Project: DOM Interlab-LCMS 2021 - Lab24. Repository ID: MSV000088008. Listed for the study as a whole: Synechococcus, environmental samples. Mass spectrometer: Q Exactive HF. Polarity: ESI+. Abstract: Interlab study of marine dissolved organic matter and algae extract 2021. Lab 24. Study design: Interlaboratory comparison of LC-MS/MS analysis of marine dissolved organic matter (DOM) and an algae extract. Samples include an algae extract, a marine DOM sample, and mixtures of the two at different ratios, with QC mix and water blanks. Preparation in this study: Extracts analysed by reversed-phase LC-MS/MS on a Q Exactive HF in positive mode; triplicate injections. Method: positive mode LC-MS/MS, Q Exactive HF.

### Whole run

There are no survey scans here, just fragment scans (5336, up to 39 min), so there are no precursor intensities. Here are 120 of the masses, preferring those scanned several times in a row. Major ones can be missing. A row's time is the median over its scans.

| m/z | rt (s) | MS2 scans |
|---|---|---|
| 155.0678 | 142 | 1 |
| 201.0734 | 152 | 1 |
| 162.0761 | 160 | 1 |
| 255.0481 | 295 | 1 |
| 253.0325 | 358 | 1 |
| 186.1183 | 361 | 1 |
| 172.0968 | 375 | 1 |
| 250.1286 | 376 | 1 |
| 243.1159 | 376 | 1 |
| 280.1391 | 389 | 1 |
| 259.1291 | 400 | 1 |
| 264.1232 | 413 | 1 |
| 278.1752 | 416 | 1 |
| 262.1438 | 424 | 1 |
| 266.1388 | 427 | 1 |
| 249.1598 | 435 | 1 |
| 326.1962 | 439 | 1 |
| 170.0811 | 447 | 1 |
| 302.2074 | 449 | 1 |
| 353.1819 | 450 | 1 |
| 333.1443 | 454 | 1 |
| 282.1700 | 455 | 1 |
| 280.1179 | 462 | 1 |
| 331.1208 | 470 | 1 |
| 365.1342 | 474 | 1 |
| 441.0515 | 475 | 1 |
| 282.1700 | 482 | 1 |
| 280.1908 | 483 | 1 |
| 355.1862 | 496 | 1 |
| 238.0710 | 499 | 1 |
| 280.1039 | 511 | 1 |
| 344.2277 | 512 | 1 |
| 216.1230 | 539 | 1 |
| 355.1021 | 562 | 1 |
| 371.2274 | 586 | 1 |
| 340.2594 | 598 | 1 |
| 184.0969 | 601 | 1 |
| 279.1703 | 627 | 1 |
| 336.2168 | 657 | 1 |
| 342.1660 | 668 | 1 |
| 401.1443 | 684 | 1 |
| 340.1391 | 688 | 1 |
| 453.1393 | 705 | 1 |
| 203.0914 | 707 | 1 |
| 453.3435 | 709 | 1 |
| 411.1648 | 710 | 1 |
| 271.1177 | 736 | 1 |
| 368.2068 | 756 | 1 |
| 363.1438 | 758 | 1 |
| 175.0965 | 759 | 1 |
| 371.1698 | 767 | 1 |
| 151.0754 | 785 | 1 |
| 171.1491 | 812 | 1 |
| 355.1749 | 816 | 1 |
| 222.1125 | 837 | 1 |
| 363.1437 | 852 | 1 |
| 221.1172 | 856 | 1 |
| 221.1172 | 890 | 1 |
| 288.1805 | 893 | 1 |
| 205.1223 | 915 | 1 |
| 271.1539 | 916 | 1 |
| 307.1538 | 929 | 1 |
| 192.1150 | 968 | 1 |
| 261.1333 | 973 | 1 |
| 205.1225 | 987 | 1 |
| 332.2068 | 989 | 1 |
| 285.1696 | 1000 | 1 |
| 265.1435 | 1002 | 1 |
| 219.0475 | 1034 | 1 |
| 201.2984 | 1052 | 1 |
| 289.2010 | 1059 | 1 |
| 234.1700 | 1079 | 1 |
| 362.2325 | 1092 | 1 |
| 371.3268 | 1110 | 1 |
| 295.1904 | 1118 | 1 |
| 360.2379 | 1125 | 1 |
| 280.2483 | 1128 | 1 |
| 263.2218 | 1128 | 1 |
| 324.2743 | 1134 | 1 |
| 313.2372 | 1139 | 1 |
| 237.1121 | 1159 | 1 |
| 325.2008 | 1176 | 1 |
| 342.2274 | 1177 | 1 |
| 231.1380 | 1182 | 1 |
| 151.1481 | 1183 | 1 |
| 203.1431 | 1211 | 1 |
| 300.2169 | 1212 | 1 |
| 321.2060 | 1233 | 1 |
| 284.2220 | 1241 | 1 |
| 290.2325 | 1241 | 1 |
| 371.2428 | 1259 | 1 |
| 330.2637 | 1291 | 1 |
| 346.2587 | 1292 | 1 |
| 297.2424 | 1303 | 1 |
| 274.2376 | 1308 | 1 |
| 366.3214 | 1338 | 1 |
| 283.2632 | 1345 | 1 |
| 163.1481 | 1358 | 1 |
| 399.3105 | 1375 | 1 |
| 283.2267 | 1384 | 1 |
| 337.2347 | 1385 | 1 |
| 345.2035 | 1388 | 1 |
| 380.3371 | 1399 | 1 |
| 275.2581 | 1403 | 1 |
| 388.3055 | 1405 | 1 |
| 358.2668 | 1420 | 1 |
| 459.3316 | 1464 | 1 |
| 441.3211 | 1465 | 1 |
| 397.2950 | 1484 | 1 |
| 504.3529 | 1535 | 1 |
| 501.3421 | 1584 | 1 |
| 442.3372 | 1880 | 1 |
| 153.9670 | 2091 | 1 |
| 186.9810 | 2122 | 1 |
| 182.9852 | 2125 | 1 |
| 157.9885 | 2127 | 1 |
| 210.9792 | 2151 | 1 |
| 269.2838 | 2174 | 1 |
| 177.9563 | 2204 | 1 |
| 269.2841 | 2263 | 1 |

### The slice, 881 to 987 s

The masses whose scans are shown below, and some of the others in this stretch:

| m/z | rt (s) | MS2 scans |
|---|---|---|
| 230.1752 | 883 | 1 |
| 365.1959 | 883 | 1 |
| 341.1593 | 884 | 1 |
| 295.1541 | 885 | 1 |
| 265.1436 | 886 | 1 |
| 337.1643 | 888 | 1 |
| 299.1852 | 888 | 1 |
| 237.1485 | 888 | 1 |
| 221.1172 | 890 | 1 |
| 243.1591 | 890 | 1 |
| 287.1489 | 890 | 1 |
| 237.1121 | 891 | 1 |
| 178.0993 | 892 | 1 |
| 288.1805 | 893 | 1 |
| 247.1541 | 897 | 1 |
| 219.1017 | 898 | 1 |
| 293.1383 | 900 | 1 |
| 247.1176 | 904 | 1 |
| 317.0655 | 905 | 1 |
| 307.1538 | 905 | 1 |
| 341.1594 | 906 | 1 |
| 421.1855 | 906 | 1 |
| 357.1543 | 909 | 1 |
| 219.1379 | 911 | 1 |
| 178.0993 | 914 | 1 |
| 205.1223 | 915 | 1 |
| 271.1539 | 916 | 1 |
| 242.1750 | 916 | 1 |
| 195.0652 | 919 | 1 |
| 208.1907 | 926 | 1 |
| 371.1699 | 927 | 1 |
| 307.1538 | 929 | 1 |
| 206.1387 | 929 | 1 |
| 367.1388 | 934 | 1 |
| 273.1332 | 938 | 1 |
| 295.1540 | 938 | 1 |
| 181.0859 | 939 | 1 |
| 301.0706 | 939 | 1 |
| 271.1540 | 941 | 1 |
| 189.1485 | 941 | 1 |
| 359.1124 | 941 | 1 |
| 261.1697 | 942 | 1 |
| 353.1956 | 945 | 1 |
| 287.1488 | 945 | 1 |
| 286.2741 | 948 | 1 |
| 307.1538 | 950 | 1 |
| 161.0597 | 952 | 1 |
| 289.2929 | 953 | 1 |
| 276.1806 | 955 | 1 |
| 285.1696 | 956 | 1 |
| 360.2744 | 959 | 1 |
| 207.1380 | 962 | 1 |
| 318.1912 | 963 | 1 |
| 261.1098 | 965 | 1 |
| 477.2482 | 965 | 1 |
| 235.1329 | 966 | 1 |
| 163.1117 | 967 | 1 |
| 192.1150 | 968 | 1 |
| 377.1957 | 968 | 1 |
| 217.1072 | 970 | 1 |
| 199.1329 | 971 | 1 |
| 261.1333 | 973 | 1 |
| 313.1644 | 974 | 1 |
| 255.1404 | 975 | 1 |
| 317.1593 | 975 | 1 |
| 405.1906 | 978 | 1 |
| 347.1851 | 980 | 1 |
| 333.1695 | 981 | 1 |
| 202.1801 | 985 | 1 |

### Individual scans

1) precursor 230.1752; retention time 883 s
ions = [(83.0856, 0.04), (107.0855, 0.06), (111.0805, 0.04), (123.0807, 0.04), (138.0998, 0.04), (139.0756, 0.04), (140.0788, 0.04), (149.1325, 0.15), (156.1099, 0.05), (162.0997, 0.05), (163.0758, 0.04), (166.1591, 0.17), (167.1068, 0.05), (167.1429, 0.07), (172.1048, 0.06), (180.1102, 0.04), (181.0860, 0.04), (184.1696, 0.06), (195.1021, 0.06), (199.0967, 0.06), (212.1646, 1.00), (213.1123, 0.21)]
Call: Likely formula C12H23NO3 ([M+H]+, ion C12H24NO3+). Confidence 0.92.
Candidates for C12H23NO3 [M+H]+, with the chance of each:
  21% 12-amino-12-oxododecanoic acid, NC(=O)CCCCCCCCCCC(=O)O (in silico)
  79% something else

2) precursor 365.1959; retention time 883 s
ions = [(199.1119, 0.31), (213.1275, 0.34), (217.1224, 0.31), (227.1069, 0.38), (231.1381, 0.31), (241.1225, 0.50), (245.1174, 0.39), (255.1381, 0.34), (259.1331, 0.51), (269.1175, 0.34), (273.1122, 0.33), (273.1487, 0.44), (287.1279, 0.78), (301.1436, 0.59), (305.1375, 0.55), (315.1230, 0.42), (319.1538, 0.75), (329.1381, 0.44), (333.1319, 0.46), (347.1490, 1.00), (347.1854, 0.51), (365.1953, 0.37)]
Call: Mass differences fit H2O to 347.1854, C2H6O to 319.1538. Likely formula C20H28O6 ([M+H]+, ion C20H29O6+). Confidence 0.88.

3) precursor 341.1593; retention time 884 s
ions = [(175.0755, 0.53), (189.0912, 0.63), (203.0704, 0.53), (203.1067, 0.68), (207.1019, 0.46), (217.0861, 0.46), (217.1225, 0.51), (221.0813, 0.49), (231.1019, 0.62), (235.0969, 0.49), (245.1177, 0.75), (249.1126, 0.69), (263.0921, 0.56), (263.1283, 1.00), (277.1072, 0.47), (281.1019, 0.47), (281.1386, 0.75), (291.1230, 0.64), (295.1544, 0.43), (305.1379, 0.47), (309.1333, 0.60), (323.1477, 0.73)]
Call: Likely formula C17H24O7 ([M+H]+, ion C17H25O7+). Confidence 0.95.

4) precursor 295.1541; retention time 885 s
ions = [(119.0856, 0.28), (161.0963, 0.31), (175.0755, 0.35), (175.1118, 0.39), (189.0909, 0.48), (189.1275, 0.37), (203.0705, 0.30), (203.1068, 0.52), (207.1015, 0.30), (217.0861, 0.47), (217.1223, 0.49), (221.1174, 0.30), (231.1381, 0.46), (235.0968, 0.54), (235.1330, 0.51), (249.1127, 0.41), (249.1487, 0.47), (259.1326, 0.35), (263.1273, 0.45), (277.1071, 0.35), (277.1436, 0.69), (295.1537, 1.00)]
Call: Ion formula C16H23O5+; adduct and structure open. Confidence 1.00.

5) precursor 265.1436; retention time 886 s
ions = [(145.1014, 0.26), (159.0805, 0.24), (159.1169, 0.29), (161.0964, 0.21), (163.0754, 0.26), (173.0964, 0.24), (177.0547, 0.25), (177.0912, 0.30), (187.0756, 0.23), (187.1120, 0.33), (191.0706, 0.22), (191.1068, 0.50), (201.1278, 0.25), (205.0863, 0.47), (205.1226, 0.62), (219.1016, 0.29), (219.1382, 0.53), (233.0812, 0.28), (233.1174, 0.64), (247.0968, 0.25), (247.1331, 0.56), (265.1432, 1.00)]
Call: Ion formula C15H21O4+; adduct and structure open. This ion alone may not settle the call. Confidence 0.96.

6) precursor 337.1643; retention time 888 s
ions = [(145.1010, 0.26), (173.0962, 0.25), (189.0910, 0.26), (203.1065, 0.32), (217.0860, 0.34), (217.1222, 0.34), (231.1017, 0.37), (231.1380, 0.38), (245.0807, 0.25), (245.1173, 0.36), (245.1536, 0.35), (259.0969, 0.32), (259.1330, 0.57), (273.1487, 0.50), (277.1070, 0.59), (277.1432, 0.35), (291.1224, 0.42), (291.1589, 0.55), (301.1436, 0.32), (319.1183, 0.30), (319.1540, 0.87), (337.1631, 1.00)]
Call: Likely formula C18H24O6 ([M+H]+, ion C18H25O6+). Confidence 0.85.

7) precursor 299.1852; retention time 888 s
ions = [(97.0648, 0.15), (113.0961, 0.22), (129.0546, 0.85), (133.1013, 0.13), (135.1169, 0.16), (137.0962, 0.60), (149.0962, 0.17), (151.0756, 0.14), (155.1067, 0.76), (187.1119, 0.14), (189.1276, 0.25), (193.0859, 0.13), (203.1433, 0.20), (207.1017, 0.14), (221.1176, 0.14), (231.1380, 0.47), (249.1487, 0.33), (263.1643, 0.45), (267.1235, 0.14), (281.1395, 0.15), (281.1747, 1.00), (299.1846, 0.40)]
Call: Ion formula C16H27O5+; adduct and structure open. Confidence 1.00.

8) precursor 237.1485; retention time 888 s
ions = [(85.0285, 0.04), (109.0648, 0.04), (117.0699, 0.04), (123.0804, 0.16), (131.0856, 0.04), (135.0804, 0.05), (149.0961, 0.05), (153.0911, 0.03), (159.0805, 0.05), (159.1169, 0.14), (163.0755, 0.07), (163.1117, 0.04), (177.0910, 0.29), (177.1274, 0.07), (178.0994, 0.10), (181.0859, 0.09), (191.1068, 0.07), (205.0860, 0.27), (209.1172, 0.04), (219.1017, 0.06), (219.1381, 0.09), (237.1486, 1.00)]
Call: Ion formula C14H21O3+; adduct and structure open. Confidence 1.00.

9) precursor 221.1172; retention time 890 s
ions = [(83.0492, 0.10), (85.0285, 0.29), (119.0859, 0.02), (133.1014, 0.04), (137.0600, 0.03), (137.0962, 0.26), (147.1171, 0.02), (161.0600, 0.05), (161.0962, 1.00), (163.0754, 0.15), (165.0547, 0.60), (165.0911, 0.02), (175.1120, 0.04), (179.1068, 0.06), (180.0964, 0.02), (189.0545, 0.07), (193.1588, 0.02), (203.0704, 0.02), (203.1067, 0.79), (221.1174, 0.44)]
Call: Ion formula C13H17O3+; adduct and structure open. Confidence 1.00.

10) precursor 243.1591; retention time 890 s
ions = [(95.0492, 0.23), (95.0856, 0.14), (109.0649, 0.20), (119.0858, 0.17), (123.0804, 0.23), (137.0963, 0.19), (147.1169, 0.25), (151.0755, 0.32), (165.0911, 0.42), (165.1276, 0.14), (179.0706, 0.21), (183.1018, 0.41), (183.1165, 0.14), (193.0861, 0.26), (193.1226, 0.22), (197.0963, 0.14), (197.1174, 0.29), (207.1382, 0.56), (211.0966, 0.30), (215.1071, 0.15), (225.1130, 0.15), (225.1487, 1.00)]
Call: Likely formula C13H22O4 ([M+H]+, ion C13H23O4+). Confidence 0.83.

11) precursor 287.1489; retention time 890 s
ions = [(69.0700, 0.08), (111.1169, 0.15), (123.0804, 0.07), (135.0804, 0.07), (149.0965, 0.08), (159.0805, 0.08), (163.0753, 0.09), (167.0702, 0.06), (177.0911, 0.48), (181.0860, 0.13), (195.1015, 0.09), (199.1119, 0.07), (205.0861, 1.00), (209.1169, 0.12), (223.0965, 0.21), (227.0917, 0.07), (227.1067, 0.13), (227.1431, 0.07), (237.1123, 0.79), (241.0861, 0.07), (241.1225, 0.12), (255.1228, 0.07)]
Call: Likely formula C14H22O6 ([M+H]+, ion C14H23O6+). Confidence 0.97.

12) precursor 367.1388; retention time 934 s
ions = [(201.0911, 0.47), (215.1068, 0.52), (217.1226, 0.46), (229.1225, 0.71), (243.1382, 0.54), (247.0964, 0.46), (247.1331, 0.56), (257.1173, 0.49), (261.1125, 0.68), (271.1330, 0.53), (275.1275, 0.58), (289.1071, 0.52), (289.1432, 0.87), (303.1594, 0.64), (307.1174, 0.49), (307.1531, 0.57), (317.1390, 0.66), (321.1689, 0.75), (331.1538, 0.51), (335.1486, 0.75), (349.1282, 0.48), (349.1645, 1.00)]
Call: Mass differences fit H2O to 349.1282, C2H4O2 to 307.1174. Best ion formula, uncertain: C18H23O8+. Confidence 0.88.

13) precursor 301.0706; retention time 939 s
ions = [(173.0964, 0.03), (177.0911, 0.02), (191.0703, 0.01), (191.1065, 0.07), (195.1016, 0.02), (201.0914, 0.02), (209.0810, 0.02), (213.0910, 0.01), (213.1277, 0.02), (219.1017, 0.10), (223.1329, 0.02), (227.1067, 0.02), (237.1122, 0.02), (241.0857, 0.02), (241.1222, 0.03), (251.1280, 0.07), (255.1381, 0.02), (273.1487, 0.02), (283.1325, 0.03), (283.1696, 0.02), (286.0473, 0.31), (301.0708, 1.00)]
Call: Best ion formula, uncertain: C16H13O6+. Confidence 0.89.

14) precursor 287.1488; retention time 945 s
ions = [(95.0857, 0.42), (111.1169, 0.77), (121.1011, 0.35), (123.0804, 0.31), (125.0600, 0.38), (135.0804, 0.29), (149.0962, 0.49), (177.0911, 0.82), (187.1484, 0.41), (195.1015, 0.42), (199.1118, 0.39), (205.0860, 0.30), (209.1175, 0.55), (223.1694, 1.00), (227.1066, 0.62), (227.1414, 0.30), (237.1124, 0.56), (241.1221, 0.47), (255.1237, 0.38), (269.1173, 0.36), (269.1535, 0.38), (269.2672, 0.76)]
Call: Mass differences fit CH4O to 255.1237, C6H8O6 to 111.1169. Likely formula C14H22O6 ([M+H]+, ion C14H23O6+). Confidence 0.82.

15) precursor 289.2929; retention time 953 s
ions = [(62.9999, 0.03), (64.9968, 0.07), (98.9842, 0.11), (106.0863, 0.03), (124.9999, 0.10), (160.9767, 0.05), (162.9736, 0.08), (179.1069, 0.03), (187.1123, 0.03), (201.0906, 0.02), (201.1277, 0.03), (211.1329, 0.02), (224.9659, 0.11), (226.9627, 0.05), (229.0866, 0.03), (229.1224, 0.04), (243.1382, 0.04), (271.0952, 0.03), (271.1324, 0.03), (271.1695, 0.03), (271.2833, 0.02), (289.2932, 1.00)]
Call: Mass differences fit H2O to 271.2833. No confident formula. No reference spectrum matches.

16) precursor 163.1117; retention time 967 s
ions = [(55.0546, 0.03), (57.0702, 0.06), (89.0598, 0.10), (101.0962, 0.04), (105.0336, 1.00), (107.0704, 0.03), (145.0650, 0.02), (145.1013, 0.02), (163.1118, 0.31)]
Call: Ion formula C11H15O+; adduct and structure open. Confidence 1.00.

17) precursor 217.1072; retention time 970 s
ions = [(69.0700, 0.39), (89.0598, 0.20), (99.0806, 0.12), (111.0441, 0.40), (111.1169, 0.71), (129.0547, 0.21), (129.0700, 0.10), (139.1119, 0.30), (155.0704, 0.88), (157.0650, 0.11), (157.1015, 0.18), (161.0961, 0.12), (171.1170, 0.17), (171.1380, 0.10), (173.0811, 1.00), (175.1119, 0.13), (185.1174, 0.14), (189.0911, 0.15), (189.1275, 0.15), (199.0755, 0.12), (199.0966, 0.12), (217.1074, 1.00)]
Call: Mass differences fit H2O to 199.0966. By mass alone: 173.0811 C8H13O4+, 155.0704 C8H11O3+, 111.1169 C8H15+, 111.0441 C6H7O2+, 69.0700 C5H9+. Tentative formulas, best first: C10H17O5+ 0.86. If right, neutral C10H16O5, [M+H]+. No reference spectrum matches.

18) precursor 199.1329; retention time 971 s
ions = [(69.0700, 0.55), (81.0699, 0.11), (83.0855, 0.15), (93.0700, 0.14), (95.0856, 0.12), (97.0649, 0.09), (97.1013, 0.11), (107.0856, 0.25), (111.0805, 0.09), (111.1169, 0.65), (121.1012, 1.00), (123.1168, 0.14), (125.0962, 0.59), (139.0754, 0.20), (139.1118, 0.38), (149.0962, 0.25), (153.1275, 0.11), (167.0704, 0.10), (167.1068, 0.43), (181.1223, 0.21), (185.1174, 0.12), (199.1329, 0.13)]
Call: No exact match. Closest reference: Methyl jasmonate, CCC=CCC1C(=O)CCC1CC(=O)OC ([M+H]+ 225.1485), shifted by -26.0157 (-C2H2). (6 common, 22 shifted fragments) Formula C11H18O3, [M+H]+. Treat the relationship as a lead only.

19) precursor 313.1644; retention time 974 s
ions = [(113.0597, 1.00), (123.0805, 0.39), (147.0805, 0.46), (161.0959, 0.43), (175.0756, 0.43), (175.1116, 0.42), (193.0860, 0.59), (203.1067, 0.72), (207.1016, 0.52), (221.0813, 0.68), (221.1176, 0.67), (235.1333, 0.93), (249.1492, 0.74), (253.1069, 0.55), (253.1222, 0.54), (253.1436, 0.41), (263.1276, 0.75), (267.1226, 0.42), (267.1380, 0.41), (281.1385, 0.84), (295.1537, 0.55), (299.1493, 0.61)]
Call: Likely formula C16H24O6 ([M+H]+, ion C16H25O6+). Confidence 0.83.

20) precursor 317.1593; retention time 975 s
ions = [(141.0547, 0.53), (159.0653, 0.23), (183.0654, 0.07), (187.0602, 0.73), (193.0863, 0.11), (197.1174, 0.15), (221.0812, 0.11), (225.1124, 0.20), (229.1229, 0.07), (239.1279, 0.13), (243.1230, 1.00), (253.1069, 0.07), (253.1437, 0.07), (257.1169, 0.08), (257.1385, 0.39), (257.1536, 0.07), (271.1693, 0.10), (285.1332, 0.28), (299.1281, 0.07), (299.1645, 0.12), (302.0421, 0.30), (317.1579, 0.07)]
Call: Likely formula C15H24O7 ([M+H]+, ion C15H25O7+). Confidence 0.74.

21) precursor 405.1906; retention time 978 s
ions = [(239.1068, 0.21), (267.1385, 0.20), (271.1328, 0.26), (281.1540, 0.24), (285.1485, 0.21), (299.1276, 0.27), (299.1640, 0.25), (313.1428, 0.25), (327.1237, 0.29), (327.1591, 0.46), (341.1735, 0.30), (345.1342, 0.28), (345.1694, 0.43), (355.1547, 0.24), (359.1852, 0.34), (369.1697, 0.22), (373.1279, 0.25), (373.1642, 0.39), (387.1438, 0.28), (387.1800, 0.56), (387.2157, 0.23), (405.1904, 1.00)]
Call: Likely formula C22H28O7 ([M+H]+, ion C22H29O7+). Confidence 0.87.

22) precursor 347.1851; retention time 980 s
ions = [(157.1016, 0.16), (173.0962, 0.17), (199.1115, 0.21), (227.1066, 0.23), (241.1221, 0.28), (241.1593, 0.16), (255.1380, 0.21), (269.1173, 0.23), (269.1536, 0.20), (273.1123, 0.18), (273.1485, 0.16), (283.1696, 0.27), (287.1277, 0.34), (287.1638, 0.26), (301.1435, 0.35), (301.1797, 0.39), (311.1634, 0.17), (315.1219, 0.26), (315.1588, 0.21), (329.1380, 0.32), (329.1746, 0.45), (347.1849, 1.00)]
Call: Ion formula C20H27O5+; adduct and structure open. Confidence 0.99.

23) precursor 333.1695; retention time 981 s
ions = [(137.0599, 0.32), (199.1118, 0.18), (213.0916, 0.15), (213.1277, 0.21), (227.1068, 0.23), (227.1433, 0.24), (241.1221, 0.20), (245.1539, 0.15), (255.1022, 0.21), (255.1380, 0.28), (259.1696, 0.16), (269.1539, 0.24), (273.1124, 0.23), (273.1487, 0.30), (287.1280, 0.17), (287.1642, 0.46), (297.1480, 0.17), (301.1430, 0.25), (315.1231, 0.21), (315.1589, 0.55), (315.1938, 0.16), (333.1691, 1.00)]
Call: Ion formula C19H25O5+; adduct and structure open. Confidence 1.00.

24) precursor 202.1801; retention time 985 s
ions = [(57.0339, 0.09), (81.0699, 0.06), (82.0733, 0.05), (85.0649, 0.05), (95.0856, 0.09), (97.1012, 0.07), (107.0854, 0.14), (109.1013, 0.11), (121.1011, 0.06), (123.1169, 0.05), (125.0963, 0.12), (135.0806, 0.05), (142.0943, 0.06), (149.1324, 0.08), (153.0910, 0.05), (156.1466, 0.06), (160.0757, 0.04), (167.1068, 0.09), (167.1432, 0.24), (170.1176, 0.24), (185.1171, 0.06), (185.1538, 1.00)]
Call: Ion formula C11H24NO2+; adduct and structure open. Confidence 1.00.

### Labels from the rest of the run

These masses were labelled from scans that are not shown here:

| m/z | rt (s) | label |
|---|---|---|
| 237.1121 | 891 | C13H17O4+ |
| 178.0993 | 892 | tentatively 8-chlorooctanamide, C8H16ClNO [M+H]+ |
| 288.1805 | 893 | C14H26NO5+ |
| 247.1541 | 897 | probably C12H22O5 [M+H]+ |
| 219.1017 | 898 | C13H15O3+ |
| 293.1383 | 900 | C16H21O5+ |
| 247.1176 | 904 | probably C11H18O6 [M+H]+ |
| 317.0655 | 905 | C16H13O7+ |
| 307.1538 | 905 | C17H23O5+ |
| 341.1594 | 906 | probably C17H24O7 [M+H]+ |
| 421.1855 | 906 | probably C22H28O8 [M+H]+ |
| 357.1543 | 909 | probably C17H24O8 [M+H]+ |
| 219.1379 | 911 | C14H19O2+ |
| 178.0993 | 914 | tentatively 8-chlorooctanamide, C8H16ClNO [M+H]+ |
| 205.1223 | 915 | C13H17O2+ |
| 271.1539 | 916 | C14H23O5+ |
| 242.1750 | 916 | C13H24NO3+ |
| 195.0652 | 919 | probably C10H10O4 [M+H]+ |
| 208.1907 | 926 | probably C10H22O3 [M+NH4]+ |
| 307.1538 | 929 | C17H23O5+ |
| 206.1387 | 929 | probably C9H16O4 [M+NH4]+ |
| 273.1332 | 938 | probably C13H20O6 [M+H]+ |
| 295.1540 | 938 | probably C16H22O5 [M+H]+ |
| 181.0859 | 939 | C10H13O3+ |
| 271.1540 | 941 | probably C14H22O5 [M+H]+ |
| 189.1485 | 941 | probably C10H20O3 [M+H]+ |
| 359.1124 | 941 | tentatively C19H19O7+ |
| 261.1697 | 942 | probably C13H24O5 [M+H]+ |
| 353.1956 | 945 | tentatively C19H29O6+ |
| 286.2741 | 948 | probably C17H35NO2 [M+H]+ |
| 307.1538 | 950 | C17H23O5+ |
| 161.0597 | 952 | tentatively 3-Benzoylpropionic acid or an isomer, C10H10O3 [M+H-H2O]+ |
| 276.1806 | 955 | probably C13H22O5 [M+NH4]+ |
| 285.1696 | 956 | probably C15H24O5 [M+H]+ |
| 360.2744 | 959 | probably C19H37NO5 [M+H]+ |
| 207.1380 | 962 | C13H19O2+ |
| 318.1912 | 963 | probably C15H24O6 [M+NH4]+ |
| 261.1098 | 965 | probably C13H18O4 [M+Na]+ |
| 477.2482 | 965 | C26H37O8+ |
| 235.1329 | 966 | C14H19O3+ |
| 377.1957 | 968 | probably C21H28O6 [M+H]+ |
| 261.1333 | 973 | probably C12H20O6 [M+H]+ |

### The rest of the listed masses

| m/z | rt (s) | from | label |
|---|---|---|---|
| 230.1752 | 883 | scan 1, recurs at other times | probably C12H23NO3 [M+H]+ (perhaps background, or a peak's tail) |
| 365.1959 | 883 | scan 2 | probably C20H28O6 [M+H]+ |
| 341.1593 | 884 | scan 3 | probably C17H24O7 [M+H]+ |
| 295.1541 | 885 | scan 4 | C16H23O5+ |
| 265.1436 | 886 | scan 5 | probably C15H21O4+ |
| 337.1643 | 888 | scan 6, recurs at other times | probably C18H24O6 [M+H]+ (perhaps background, or a peak's tail) |
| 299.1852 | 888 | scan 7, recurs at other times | C16H27O5+ (perhaps background, or a peak's tail) |
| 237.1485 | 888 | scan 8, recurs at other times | C14H21O3+ (perhaps background, or a peak's tail) |
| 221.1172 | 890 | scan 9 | C13H17O3+ |
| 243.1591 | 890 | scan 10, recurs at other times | probably C13H22O4 [M+H]+ (perhaps background, or a peak's tail) |
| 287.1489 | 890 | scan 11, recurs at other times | probably C14H22O6 [M+H]+ (perhaps background, or a peak's tail) |
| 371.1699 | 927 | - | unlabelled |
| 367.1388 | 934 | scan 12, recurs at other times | tentatively C18H23O8+ (perhaps background, or a peak's tail) |
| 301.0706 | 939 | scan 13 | tentatively C16H13O6+ |
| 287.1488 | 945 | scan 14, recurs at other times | probably C14H22O6 [M+H]+ (perhaps background, or a peak's tail) |
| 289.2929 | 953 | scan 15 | unlabelled |
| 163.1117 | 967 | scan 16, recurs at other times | C11H15O+ (perhaps background, or a peak's tail) |
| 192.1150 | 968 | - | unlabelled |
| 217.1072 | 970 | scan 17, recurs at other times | unlabelled (perhaps background, or a peak's tail) |
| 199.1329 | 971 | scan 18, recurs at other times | probably C11H18O3 [M+H]+ (perhaps background, or a peak's tail) |
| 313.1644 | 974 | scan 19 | probably C16H24O6 [M+H]+ |
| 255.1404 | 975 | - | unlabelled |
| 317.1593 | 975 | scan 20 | probably C15H24O7 [M+H]+ |
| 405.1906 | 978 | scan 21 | probably C22H28O7 [M+H]+ |
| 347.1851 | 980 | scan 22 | C20H27O5+ |
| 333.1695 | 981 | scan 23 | C19H25O5+ |
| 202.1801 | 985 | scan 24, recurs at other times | C11H24NO2+ (perhaps background, or a peak's tail) |